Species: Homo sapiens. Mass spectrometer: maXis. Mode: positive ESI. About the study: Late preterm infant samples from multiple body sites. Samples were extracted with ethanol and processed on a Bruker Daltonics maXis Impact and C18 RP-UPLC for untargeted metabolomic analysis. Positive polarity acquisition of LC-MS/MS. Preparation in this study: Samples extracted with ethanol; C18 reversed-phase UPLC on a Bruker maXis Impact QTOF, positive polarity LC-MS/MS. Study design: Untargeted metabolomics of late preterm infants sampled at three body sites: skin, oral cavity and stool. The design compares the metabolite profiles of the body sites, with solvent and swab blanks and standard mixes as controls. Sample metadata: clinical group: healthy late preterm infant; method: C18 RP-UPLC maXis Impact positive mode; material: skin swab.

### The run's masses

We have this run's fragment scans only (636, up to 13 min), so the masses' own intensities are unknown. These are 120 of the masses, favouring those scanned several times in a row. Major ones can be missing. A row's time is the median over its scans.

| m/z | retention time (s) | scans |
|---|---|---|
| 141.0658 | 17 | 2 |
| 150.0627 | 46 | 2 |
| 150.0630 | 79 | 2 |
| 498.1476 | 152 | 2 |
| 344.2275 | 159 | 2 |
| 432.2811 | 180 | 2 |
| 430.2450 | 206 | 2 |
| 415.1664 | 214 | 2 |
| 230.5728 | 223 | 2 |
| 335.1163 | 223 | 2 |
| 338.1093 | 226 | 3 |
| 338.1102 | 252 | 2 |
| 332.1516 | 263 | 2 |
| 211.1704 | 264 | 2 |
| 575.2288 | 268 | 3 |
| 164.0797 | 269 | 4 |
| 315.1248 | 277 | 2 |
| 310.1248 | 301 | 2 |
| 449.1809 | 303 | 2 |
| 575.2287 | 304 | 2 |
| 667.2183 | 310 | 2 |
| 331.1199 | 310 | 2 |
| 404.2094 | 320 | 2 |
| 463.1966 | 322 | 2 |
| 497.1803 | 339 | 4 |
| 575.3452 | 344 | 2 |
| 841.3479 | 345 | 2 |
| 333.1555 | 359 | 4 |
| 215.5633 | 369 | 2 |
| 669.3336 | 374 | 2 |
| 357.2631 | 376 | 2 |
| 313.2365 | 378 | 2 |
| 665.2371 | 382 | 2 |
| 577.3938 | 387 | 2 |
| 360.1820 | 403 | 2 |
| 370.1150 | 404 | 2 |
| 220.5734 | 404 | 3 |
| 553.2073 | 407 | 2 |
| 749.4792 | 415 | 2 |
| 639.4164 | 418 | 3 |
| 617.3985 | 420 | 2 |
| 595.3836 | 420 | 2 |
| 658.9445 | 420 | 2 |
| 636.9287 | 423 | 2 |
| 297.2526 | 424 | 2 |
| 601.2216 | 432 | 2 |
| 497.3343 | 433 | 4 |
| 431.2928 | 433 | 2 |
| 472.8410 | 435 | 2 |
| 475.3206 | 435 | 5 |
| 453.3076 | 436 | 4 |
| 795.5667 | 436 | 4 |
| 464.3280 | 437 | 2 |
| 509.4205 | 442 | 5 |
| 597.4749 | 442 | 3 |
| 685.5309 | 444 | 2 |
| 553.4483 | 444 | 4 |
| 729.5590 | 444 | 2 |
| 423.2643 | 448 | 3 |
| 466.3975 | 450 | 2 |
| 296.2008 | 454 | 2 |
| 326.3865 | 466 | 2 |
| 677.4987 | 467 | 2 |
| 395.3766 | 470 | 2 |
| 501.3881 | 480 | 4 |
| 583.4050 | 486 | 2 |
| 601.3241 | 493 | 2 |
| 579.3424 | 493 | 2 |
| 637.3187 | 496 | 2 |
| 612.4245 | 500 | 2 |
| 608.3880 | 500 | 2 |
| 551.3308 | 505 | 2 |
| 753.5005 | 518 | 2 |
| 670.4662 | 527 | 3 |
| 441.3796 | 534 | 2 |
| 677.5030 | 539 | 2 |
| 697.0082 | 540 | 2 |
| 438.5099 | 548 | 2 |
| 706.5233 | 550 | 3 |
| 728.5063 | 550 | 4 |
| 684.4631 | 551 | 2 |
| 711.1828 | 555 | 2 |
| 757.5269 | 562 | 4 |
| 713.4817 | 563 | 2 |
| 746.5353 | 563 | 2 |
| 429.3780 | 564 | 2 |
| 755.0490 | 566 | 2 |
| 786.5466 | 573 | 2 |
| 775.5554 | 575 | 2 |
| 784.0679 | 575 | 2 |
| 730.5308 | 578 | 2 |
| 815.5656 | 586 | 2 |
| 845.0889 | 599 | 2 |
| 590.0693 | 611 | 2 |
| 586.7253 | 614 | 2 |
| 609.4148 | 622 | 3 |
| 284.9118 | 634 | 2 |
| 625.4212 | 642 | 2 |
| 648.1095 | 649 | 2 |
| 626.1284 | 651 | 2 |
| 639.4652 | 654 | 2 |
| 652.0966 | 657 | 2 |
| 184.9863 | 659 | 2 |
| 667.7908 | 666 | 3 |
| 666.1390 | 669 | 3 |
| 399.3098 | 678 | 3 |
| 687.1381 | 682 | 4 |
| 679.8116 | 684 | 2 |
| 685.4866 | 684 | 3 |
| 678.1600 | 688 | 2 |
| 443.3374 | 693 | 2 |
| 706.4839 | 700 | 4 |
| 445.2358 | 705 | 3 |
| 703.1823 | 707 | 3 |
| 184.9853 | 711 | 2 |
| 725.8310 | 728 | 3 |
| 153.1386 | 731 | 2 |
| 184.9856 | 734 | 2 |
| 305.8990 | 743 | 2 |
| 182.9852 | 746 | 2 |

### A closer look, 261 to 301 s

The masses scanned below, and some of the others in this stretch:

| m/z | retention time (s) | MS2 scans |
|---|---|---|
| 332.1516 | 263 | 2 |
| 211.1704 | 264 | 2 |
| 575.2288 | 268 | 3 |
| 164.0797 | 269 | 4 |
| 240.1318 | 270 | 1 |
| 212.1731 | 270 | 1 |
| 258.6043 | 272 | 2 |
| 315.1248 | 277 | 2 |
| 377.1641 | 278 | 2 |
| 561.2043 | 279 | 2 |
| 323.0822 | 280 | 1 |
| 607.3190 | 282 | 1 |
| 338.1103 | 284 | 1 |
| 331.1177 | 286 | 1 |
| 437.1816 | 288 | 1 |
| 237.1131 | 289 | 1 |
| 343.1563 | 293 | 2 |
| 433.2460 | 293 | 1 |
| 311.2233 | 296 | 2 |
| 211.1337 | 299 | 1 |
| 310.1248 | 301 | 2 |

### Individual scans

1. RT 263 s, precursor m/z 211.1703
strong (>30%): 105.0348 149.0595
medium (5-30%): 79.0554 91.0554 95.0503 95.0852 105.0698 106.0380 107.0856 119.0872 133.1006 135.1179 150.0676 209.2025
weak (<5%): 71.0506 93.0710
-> Composition C13H23O2+; not identified further.

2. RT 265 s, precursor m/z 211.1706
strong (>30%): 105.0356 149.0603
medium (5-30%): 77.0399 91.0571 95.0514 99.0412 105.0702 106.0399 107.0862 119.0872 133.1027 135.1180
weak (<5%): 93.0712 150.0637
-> Composition C13H23O2+; not identified further. This scan alone may not settle the call. Some main peaks are unassigned, so the spectrum may be mixed.

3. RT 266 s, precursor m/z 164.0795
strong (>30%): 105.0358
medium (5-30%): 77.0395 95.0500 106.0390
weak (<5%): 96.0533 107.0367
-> Composition C10H11O2+; not identified further. The selected precursor is its M+1 isotope peak.

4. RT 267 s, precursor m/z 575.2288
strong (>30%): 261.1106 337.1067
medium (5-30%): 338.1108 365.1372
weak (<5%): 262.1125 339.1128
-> Ion formula probably C31H36NaO9+.

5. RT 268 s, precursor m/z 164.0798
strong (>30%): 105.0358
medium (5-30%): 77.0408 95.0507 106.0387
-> Ion formula probably C10H11O2+. The selected precursor is its M+1 isotope peak.

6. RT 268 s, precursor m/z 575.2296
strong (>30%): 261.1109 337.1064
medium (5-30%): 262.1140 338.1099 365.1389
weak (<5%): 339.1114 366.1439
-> Ion formula probably C31H36NaO9+.

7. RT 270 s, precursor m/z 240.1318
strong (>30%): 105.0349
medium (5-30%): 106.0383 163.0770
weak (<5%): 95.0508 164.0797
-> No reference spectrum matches. Formula candidates: C11H18N3O3+, score 0.13.

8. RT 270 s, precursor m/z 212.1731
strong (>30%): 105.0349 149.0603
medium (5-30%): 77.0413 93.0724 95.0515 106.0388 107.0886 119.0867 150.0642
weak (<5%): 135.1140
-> Ion formula probably C13H23O2+. The selected precursor is its M+1 isotope peak.

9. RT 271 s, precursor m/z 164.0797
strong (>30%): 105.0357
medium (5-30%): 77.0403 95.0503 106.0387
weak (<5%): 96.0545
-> Ion formula probably C10H11O2+. The selected precursor is its M+1 isotope peak.

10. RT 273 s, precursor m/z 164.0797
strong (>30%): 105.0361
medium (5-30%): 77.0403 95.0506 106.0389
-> Ion formula probably C10H11O2+. The selected precursor is its M+1 isotope peak.

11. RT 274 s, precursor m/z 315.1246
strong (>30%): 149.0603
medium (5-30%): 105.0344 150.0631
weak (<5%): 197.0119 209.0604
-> [M+H]+ of C18H18O5; probably Diethylene glycol dibenzoate, O=C(OCCOCCOC(=O)c1ccccc1)c1ccccc1 or a near isomer.
Peak formulas, by exact mass:
- 105.0344: C7H5O+
- 149.0603: C9H9O2+ loss of C9H10O3
Candidates for C18H18O5 [M+H]+, with the chance of each:
- Diethylene glycol dibenzoate, O=C(OCCOCCOC(=O)c1ccccc1)c1ccccc1 (0.48)
- not listed (0.52)

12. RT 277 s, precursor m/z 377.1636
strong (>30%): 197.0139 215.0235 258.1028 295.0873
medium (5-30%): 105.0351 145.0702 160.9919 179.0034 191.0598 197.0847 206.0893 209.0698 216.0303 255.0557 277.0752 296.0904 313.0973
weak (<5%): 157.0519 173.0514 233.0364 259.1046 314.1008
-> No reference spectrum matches. Formula candidates: C18H25N4O3S+, score 0.10.

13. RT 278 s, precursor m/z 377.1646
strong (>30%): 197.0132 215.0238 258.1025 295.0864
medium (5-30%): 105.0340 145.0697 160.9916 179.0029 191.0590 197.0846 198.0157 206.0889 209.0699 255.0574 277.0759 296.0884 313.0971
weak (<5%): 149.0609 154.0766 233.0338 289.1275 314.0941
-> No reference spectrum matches. Formula candidates: C18H25N4O3S+, score 0.13.

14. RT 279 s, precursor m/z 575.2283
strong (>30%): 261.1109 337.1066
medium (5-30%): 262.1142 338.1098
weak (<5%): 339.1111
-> Ion formula probably C31H36NaO9+.

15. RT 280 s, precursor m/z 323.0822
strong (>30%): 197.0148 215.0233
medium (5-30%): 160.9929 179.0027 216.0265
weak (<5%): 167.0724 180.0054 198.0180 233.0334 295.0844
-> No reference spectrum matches. Formula candidates: C13H15N4O4S+, score 0.43.

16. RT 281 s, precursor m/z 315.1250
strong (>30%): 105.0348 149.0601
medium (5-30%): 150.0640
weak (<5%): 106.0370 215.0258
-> [M+H]+ of C18H18O5; probably Diethylene glycol dibenzoate, O=C(OCCOCCOC(=O)c1ccccc1)c1ccccc1 or a near isomer.
Peak formulas, by exact mass:
- 105.0348: C7H5O+
- 149.0601: C9H9O2+ loss of C9H10O3
Candidates for C18H18O5 [M+H]+, with the chance of each:
- Diethylene glycol dibenzoate, O=C(OCCOCCOC(=O)c1ccccc1)c1ccccc1 (0.48)
- not listed (0.52)

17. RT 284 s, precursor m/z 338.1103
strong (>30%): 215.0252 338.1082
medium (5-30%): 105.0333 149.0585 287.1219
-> Ion formula probably C18H18NaO5+. The selected precursor is its M+1 isotope peak.

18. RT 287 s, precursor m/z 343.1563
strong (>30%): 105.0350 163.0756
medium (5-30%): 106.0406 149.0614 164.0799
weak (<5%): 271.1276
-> Tentatively Di(propylene glycol) dibenzoate, CC(COCC(C)OC(=O)c1ccccc1)OC(=O)c1ccccc1 (C20H22O5, [M+H]+).
Peak formulas, by exact mass:
- 105.0350: C7H5O+
- 149.0614: C9H9O2+ loss of C11H14O3
- 163.0756: C10H11O2+ loss of C10H12O3
Candidates for C20H22O5 [M+H]+, with the chance of each:
- Di(propylene glycol) dibenzoate, CC(COCC(C)OC(=O)c1ccccc1)OC(=O)c1ccccc1 (0.60)
- 2-(2-benzoyloxypropoxy)propyl benzoate, CC(COC(=O)c1ccccc1)OCC(C)OC(=O)c1ccccc1 (0.11)
- 3-(3-benzoyloxypropoxy)propyl benzoate, O=C(OCCCOCCCOC(=O)c1ccccc1)c1ccccc1 (0.10)
- 2-(1-benzoyloxypropan-2-yloxy)propyl benzoate, CC(COC(=O)c1ccccc1)OC(C)COC(=O)c1ccccc1 (0.09)
- not listed (0.10)

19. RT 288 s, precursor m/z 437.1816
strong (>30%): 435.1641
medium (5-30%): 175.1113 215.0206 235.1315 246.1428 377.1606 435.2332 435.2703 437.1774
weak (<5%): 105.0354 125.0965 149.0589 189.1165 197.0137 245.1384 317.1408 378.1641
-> C20H30NaO9+; most likely C20H30O9 as [M+Na]+. No structure assigned.

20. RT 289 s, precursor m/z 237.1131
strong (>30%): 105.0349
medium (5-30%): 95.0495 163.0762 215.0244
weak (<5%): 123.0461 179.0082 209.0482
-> C13H17O4+; most likely C13H16O4 as [M+H]+. No structure assigned. Class: Benzene and substituted derivatives. This scan alone may not settle the call.
Peak formulas, by exact mass:
- 95.0495: C6H7O+ loss of C7H10O3
- 105.0349: C7H5O+ loss of C6H12O3
- 163.0762: C10H11O2+ loss of C3H6O2

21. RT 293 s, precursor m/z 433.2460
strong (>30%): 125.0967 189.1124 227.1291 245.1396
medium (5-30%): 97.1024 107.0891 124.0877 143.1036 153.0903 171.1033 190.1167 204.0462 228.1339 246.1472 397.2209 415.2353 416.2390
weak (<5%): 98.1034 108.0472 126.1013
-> Reads as magnesium adduct ion (MgC18H39N3O5S+).

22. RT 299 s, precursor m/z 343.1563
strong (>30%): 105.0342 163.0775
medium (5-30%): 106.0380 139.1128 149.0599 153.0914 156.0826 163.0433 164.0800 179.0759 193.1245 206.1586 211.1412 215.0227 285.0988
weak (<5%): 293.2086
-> [M+H]+ of C20H22O5; a weak lead is Di(propylene glycol) dibenzoate, CC(COCC(C)OC(=O)c1ccccc1)OC(=O)c1ccccc1 or something close to it.
Peak formulas, by exact mass:
- 105.0342: C7H5O+
- 139.1128: C9H15O+
- 149.0599: C9H9O2+ loss of C11H14O3
- 153.0914: C9H13O2+ loss of C11H10O3
- 163.0775: C10H11O2+ loss of C10H12O3
- 193.1245: C12H17O2+ loss of C8H6O3
Candidates for C20H22O5 [M+H]+, with the chance of each:
- Di(propylene glycol) dibenzoate, CC(COCC(C)OC(=O)c1ccccc1)OC(=O)c1ccccc1 (0.42)
- 3-(2-benzoyloxypropoxy)propyl benzoate, CC(COCCCOC(=O)c1ccccc1)OC(=O)c1ccccc1 (0.12)
- 3-(3-benzoyloxypropoxy)propyl benzoate, O=C(OCCCOCCCOC(=O)c1ccccc1)c1ccccc1 (0.11)
- 2-(2-benzoyloxypropoxy)propyl benzoate, CC(COC(=O)c1ccccc1)OCC(C)OC(=O)c1ccccc1 (0.10)
- not listed (0.25)

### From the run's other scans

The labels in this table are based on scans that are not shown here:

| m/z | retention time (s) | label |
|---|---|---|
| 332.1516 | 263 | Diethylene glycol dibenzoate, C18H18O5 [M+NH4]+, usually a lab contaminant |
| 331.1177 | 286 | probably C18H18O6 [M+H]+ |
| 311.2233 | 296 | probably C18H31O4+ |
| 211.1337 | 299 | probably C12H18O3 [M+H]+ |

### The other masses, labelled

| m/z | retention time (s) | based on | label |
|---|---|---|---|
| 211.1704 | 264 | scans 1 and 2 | probably C13H23O2+ |
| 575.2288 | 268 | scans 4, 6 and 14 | tentatively C31H36NaO9+ |
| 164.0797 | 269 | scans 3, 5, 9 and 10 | perhaps an isotope peak of C10H11O2+ |
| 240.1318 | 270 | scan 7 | unlabelled |
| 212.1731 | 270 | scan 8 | perhaps an isotope peak of C13H23O2+ |
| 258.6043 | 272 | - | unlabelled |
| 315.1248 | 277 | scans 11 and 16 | likely Diethylene glycol dibenzoate or an isomer, C18H18O5 [M+H]+, usually a lab contaminant |
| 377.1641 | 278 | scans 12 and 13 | unlabelled |
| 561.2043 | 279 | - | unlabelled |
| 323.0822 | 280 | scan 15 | unlabelled |
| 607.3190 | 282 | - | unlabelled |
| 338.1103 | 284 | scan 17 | perhaps an isotope peak of C18H18NaO5+ |
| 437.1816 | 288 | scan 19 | probably C20H30O9 [M+Na]+ |
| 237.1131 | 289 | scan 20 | probably C13H16O4 [M+H]+ |
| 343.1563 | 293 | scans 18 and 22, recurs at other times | tentatively Di(propylene glycol) dibenzoate, C20H22O5 [M+H]+, usually a lab contaminant (perhaps background, or a peak's tail) |
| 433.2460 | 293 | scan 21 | probably a magnesium adduct ion |
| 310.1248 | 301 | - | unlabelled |